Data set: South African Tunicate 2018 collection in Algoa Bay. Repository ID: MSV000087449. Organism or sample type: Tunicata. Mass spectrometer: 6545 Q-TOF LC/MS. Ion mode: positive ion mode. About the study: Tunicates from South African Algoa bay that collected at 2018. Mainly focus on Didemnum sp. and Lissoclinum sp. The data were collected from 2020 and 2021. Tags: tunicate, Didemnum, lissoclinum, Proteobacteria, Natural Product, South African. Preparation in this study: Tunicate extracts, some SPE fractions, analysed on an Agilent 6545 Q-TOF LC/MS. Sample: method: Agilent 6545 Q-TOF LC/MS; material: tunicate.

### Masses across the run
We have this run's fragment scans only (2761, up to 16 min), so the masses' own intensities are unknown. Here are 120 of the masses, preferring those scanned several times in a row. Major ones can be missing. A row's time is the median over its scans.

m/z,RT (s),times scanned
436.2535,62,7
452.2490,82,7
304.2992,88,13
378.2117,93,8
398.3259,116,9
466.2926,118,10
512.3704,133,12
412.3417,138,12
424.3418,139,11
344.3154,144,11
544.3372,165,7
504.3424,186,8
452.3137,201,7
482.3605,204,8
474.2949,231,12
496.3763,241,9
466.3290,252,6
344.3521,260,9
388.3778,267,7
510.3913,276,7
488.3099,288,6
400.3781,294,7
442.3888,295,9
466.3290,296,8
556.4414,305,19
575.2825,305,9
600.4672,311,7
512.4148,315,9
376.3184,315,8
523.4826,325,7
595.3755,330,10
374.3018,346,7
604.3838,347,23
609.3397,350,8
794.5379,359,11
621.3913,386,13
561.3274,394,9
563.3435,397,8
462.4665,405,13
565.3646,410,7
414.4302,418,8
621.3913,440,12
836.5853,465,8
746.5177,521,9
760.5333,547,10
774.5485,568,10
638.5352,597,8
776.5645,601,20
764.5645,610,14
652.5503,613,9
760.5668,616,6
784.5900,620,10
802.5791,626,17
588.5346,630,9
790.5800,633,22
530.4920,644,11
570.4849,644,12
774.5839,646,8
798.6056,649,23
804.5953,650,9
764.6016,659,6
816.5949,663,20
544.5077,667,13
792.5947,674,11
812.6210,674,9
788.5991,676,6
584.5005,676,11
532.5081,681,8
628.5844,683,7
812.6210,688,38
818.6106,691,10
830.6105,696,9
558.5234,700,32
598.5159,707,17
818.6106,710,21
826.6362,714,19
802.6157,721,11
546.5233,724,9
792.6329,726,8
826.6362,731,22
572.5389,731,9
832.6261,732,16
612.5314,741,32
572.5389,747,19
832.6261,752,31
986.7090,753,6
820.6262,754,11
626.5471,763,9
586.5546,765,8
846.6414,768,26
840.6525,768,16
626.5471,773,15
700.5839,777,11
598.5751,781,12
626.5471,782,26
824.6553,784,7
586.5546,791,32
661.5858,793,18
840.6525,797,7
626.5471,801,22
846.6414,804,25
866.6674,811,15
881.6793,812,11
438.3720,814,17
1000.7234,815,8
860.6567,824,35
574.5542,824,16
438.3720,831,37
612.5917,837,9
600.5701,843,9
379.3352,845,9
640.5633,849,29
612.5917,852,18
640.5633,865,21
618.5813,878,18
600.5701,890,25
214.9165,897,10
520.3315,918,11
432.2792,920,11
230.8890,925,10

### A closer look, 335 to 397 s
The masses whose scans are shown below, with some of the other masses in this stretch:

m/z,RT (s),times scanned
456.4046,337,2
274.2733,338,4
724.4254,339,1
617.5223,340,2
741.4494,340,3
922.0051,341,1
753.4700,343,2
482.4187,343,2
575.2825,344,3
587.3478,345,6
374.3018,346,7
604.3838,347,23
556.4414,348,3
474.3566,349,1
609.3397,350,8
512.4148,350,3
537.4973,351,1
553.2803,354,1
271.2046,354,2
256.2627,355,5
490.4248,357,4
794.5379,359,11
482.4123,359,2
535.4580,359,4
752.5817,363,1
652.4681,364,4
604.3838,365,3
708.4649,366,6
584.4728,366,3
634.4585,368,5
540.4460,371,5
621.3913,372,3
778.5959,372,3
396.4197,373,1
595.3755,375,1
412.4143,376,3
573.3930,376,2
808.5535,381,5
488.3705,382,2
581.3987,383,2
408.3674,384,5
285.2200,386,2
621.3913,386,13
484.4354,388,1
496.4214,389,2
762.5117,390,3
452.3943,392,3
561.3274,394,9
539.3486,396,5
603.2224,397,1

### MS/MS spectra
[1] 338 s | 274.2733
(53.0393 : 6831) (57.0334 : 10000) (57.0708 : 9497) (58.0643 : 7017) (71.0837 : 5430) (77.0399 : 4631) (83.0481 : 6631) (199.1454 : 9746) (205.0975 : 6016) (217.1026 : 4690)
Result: Composition C16H36NO2+; not identified further. This scan alone may not settle the call.

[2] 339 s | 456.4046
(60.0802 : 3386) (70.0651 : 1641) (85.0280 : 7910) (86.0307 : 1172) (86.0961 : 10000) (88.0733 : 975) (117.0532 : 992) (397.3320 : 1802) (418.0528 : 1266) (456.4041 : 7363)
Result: Assigned product ions: 86.0961 C5H12N+, 85.0280 C4H5O2+. Lipid: CAR 20:0 (C27H53NO4, [M+H]+). The spectrum gives chain length, not branching or attachment site.

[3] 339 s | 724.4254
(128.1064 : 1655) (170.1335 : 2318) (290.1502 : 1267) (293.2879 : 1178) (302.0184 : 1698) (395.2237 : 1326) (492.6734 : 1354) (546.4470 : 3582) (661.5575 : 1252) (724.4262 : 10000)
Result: Unknown.

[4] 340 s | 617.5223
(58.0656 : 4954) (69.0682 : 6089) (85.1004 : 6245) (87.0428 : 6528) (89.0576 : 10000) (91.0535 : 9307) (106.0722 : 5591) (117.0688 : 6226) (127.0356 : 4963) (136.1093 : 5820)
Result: Fragments with one fitting formula: 117.0688 C9H9+, 91.0535 C7H7+, 85.1004 C6H13+, 58.0656 C3H8N+.

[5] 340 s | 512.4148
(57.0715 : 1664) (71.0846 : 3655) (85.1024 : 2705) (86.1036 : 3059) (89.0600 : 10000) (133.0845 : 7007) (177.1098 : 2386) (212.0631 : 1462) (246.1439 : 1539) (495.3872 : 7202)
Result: Losses from the precursor: NH3 to 495.3872. C26H58NO8+; most likely C26H54O8 as [M+NH4]+. No structure assigned. This scan alone may not settle the call. Confidence 0.74.
Candidates for C26H54O8 [M+NH4]+, with the chance of each:
- Dodecylheptaglycol, CCCCCCCCCCCCOCCOCCOCCOCCOCCOCCOCCO (35%)
- not listed (65%)

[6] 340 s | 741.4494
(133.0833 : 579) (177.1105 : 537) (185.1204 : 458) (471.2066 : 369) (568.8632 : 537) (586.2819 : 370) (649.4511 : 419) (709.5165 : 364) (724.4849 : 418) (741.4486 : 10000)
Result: No annotation.

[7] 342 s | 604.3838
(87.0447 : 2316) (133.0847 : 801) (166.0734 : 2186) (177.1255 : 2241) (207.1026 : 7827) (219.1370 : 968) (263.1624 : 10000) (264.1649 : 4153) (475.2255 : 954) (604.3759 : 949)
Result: Fragments: 263.1624 C16H23O3+, 219.1370 C14H19O2+, 87.0447 C4H7O2+. Composition C34H54NO8+; not identified further. Confidence 0.96. Likely class: Benzene and substituted derivatives.

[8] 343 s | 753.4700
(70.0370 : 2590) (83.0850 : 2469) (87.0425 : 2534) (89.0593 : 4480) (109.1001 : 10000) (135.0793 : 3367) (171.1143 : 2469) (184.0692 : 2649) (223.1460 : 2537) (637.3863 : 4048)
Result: Fragments with one fitting formula: 109.1001 C8H13+, 89.0593 C4H9O2+, 83.0850 C6H11+.

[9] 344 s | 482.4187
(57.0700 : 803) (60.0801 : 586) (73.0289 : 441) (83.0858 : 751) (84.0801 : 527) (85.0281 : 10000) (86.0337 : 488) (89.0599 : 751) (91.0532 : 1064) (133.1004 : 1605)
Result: Tentative composition C29H56NO4+. This scan alone may not settle the call. Confidence 0.70.

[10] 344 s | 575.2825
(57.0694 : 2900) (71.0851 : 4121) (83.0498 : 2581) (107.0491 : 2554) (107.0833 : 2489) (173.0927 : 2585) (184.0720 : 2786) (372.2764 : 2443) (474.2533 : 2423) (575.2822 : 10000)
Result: Fragments with one fitting formula: 107.0491 C7H7O+, 71.0851 C5H11+, 57.0694 C4H9+.

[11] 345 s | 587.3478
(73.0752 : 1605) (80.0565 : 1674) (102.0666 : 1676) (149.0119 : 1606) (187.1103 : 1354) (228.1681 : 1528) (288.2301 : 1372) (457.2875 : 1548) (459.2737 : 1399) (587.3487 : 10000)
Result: Tentative composition C36H47N2O5+. This scan alone may not settle the call. Confidence 0.80.

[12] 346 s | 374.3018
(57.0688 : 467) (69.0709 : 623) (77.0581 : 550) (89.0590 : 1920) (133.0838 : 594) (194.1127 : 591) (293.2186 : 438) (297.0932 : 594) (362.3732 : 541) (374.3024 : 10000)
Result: Tentative composition C22H41NNaO2+. Another ion of the same compound would help confirm this.

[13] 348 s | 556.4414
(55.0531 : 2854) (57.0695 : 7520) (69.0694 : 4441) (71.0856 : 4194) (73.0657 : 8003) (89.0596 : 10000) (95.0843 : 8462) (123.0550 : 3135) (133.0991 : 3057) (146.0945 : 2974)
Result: Assigned product ions: 95.0843 C7H11+, 89.0596 C4H9O2+, 57.0695 C4H9+. Tentative composition C28H62NO9+.

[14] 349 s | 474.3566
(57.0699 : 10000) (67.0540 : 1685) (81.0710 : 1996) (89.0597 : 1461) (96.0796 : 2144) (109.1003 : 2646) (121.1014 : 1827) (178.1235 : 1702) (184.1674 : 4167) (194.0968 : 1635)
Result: Tentative composition C29H48NO4+. Confidence 0.60.

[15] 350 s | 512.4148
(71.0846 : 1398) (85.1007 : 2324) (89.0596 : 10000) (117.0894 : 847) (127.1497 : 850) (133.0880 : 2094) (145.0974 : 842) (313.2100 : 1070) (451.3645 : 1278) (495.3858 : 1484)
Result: Composition C26H58NO8+; not identified further. Confidence 0.97. Likely class: Organooxygen compounds.

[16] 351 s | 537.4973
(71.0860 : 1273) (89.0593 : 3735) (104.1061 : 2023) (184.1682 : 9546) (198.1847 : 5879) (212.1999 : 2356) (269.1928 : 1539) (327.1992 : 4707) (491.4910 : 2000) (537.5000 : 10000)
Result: Losses from the precursor: CH2O2 to 491.4910. Fragments with one fitting formula: 104.1061 C5H14NO+, 89.0593 C4H9O2+, 71.0860 C5H11+.

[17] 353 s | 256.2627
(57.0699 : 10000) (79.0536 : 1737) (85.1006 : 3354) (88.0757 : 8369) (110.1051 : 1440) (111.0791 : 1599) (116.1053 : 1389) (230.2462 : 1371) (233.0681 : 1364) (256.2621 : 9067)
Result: Assigned ions: 230.2462 C14H32NO+, 111.0791 C7H11O+, 88.0757 C4H10NO+, 85.1006 C6H13+, 79.0536 C6H7+, 57.0699 C4H9+. C16H34NO+; most likely C16H33NO as [M+H]+. No structure assigned. Confidence 0.92.
Candidates for C16H33NO [M+H]+, with the chance of each:
- Palmitamide, CCCCCCCCCCCCCCCC(N)=O (20%)
- not listed (80%)

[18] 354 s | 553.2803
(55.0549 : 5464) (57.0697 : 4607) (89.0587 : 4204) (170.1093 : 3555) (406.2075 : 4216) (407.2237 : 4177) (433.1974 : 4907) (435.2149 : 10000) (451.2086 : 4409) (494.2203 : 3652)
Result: Fragments with one fitting formula: 89.0587 C4H9O2+, 57.0697 C4H9+, 55.0549 C4H7+.

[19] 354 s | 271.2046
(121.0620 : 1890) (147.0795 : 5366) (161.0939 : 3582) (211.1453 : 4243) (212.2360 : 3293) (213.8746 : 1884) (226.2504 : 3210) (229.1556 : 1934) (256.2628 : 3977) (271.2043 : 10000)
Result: Losses from the precursor: C3H6 to 229.1556. Tentative composition C19H27O+. This scan alone may not settle the call. Some main peaks are unassigned, so the spectrum may be mixed.

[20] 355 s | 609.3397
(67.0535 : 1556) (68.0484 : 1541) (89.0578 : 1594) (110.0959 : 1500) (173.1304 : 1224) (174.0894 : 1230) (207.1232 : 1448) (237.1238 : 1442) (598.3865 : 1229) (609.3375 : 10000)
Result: Tentative composition C34H50NaO8+. This scan alone may not settle the call.

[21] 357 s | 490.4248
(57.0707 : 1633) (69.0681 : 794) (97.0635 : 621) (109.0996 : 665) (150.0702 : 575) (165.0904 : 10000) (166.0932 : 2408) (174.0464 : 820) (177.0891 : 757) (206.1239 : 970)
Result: Assigned product ions: 165.0904 C10H13O2+, 97.0635 C6H9O+. Composition C31H56NO3+; not identified further. Confidence 0.99. Likely class: Prenol lipids.

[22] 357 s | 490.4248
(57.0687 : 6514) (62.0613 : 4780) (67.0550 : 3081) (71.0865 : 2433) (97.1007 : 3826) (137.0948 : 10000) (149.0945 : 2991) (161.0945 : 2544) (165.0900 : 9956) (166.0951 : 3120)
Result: Composition C31H56NO3+; not identified further. Confidence 0.99. Likely class: Prenol lipids.

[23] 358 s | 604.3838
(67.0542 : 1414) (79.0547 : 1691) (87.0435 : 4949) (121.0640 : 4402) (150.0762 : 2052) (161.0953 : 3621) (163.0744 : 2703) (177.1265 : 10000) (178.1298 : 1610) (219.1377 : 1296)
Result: Fragment formulas: 177.1265 C12H17O+, 161.0953 C11H13O+, 121.0640 C8H9O+, 87.0435 C4H7O2+. Composition C34H54NO8+; not identified further. Confidence 0.96. Likely class: Benzene and substituted derivatives.

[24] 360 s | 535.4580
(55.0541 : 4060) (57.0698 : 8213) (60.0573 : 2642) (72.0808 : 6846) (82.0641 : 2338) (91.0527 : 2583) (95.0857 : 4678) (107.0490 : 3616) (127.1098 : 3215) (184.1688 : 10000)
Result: Fragments with one fitting formula: 107.0490 C7H7O+, 95.0857 C7H11+, 72.0808 C4H10N+, 57.0698 C4H9+, 55.0541 C4H7+.

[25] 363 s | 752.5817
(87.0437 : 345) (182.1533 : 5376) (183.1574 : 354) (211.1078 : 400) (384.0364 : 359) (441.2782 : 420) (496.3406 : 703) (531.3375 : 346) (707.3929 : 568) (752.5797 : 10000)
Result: Fragments with one fitting formula: 87.0437 C4H7O2+.

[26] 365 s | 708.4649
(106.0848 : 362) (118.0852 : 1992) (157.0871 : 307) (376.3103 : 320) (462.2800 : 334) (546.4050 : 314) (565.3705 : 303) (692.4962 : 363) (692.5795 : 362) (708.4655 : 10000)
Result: Fragments with one fitting formula: 118.0852 C5H12NO2+.

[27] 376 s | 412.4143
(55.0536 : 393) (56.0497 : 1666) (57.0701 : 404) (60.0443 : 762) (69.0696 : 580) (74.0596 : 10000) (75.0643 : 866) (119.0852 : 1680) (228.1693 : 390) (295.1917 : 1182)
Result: Tentative composition C26H54NO2+. Confidence 0.62.

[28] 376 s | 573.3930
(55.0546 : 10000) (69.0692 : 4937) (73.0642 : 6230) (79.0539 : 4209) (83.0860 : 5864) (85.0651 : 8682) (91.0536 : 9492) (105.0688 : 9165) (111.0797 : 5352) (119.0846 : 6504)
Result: Candidate ion formulas, none certain: C38H53O4+ 0.65. Under C38H53O4+: assigned ions: 91.0536 C7H7+, 55.0546 C4H7+.

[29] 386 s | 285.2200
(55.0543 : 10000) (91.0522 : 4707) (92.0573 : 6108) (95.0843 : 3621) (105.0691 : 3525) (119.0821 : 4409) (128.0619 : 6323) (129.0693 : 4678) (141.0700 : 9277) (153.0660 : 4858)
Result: Tentative composition C20H29O+. May be an in-source fragment.

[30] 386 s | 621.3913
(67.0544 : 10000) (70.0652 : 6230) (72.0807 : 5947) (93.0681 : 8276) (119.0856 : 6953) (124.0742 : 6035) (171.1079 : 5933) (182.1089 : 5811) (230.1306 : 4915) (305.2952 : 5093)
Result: Fragments with one fitting formula: 119.0856 C9H11+, 72.0807 C4H10N+, 70.0652 C4H8N+, 67.0544 C5H7+.

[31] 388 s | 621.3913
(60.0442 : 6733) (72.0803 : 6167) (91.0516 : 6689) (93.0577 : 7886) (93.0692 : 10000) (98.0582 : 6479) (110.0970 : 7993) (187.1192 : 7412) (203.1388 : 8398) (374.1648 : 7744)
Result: Fragments with one fitting formula: 93.0692 C7H9+, 72.0803 C4H10N+, 60.0442 C2H6NO+.

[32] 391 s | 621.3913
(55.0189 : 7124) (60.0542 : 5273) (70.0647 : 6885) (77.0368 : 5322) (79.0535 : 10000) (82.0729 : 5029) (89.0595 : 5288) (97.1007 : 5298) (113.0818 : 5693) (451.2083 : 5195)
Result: Fragments with one fitting formula: 97.1007 C7H13+, 89.0595 C4H9O2+, 79.0535 C6H7+, 70.0647 C4H8N+.

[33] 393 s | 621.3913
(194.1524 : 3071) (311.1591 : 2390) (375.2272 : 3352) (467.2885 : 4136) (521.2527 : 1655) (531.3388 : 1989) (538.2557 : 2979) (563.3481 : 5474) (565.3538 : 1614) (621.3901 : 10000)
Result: Tentative composition C40H54NaO4+. Another ion of the same compound would help confirm this.

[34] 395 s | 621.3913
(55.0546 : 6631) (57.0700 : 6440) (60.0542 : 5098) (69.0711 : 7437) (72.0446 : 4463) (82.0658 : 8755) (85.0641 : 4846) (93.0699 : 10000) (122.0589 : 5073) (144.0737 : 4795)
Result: Fragments with one fitting formula: 93.0699 C7H9+, 72.0446 C3H6NO+, 57.0700 C4H9+, 55.0546 C4H7+.

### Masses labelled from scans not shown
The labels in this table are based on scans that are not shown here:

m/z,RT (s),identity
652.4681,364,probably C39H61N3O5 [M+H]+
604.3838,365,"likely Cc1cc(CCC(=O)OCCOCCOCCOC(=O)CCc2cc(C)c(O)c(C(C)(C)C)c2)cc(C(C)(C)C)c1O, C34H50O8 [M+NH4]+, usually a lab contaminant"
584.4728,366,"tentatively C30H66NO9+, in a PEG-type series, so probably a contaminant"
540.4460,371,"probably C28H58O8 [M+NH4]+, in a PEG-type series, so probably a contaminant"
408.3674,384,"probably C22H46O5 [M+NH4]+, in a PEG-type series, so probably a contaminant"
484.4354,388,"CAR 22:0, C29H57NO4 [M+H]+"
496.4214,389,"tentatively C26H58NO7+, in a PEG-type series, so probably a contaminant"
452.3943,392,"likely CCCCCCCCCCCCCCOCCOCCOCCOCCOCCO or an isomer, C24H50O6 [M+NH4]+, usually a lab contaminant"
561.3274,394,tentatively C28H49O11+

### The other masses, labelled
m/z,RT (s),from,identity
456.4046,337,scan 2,"CAR 20:0, C27H53NO4 [M+H]+"
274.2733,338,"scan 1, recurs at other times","probably C16H36NO2+ (perhaps background, or a peak's tail)"
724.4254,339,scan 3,unlabelled
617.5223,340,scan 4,unlabelled
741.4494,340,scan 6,unlabelled
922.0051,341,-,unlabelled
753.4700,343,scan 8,unlabelled
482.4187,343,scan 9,tentatively C29H56NO4+
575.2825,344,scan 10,unlabelled
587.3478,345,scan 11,tentatively C36H47N2O5+
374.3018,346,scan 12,tentatively C22H41NNaO2+
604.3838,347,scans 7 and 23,C34H54NO8+
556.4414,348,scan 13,tentatively C28H62NO9+
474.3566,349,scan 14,tentatively C29H48NO4+
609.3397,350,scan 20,tentatively C34H50NaO8+
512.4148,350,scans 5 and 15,probably C26H54O8 [M+NH4]+
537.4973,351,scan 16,unlabelled
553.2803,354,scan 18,unlabelled
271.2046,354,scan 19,tentatively C19H27O+ (the spectrum may be mixed)
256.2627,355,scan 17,probably C16H33NO [M+H]+
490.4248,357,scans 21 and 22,C31H56NO3+
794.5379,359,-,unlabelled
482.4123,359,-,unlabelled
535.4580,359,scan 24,unlabelled
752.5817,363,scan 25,unlabelled
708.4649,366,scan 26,unlabelled
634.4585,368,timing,probably [M+H-H2O]+ of the molecule that gives 652.4681 (C39H61N3O5)
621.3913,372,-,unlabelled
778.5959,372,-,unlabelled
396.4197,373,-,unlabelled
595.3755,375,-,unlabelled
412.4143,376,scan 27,tentatively C26H54NO2+
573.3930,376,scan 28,unlabelled
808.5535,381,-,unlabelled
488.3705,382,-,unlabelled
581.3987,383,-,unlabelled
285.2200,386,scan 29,tentatively C20H29O+
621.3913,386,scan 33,tentatively C40H54NaO4+
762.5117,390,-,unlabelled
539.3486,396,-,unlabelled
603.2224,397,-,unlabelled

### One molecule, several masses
- At 364 s, 2 masses probably come from one molecule, C39H61N3O5: 652.4681 [M+H]+ and 634.4585 [M+H-H2O]+.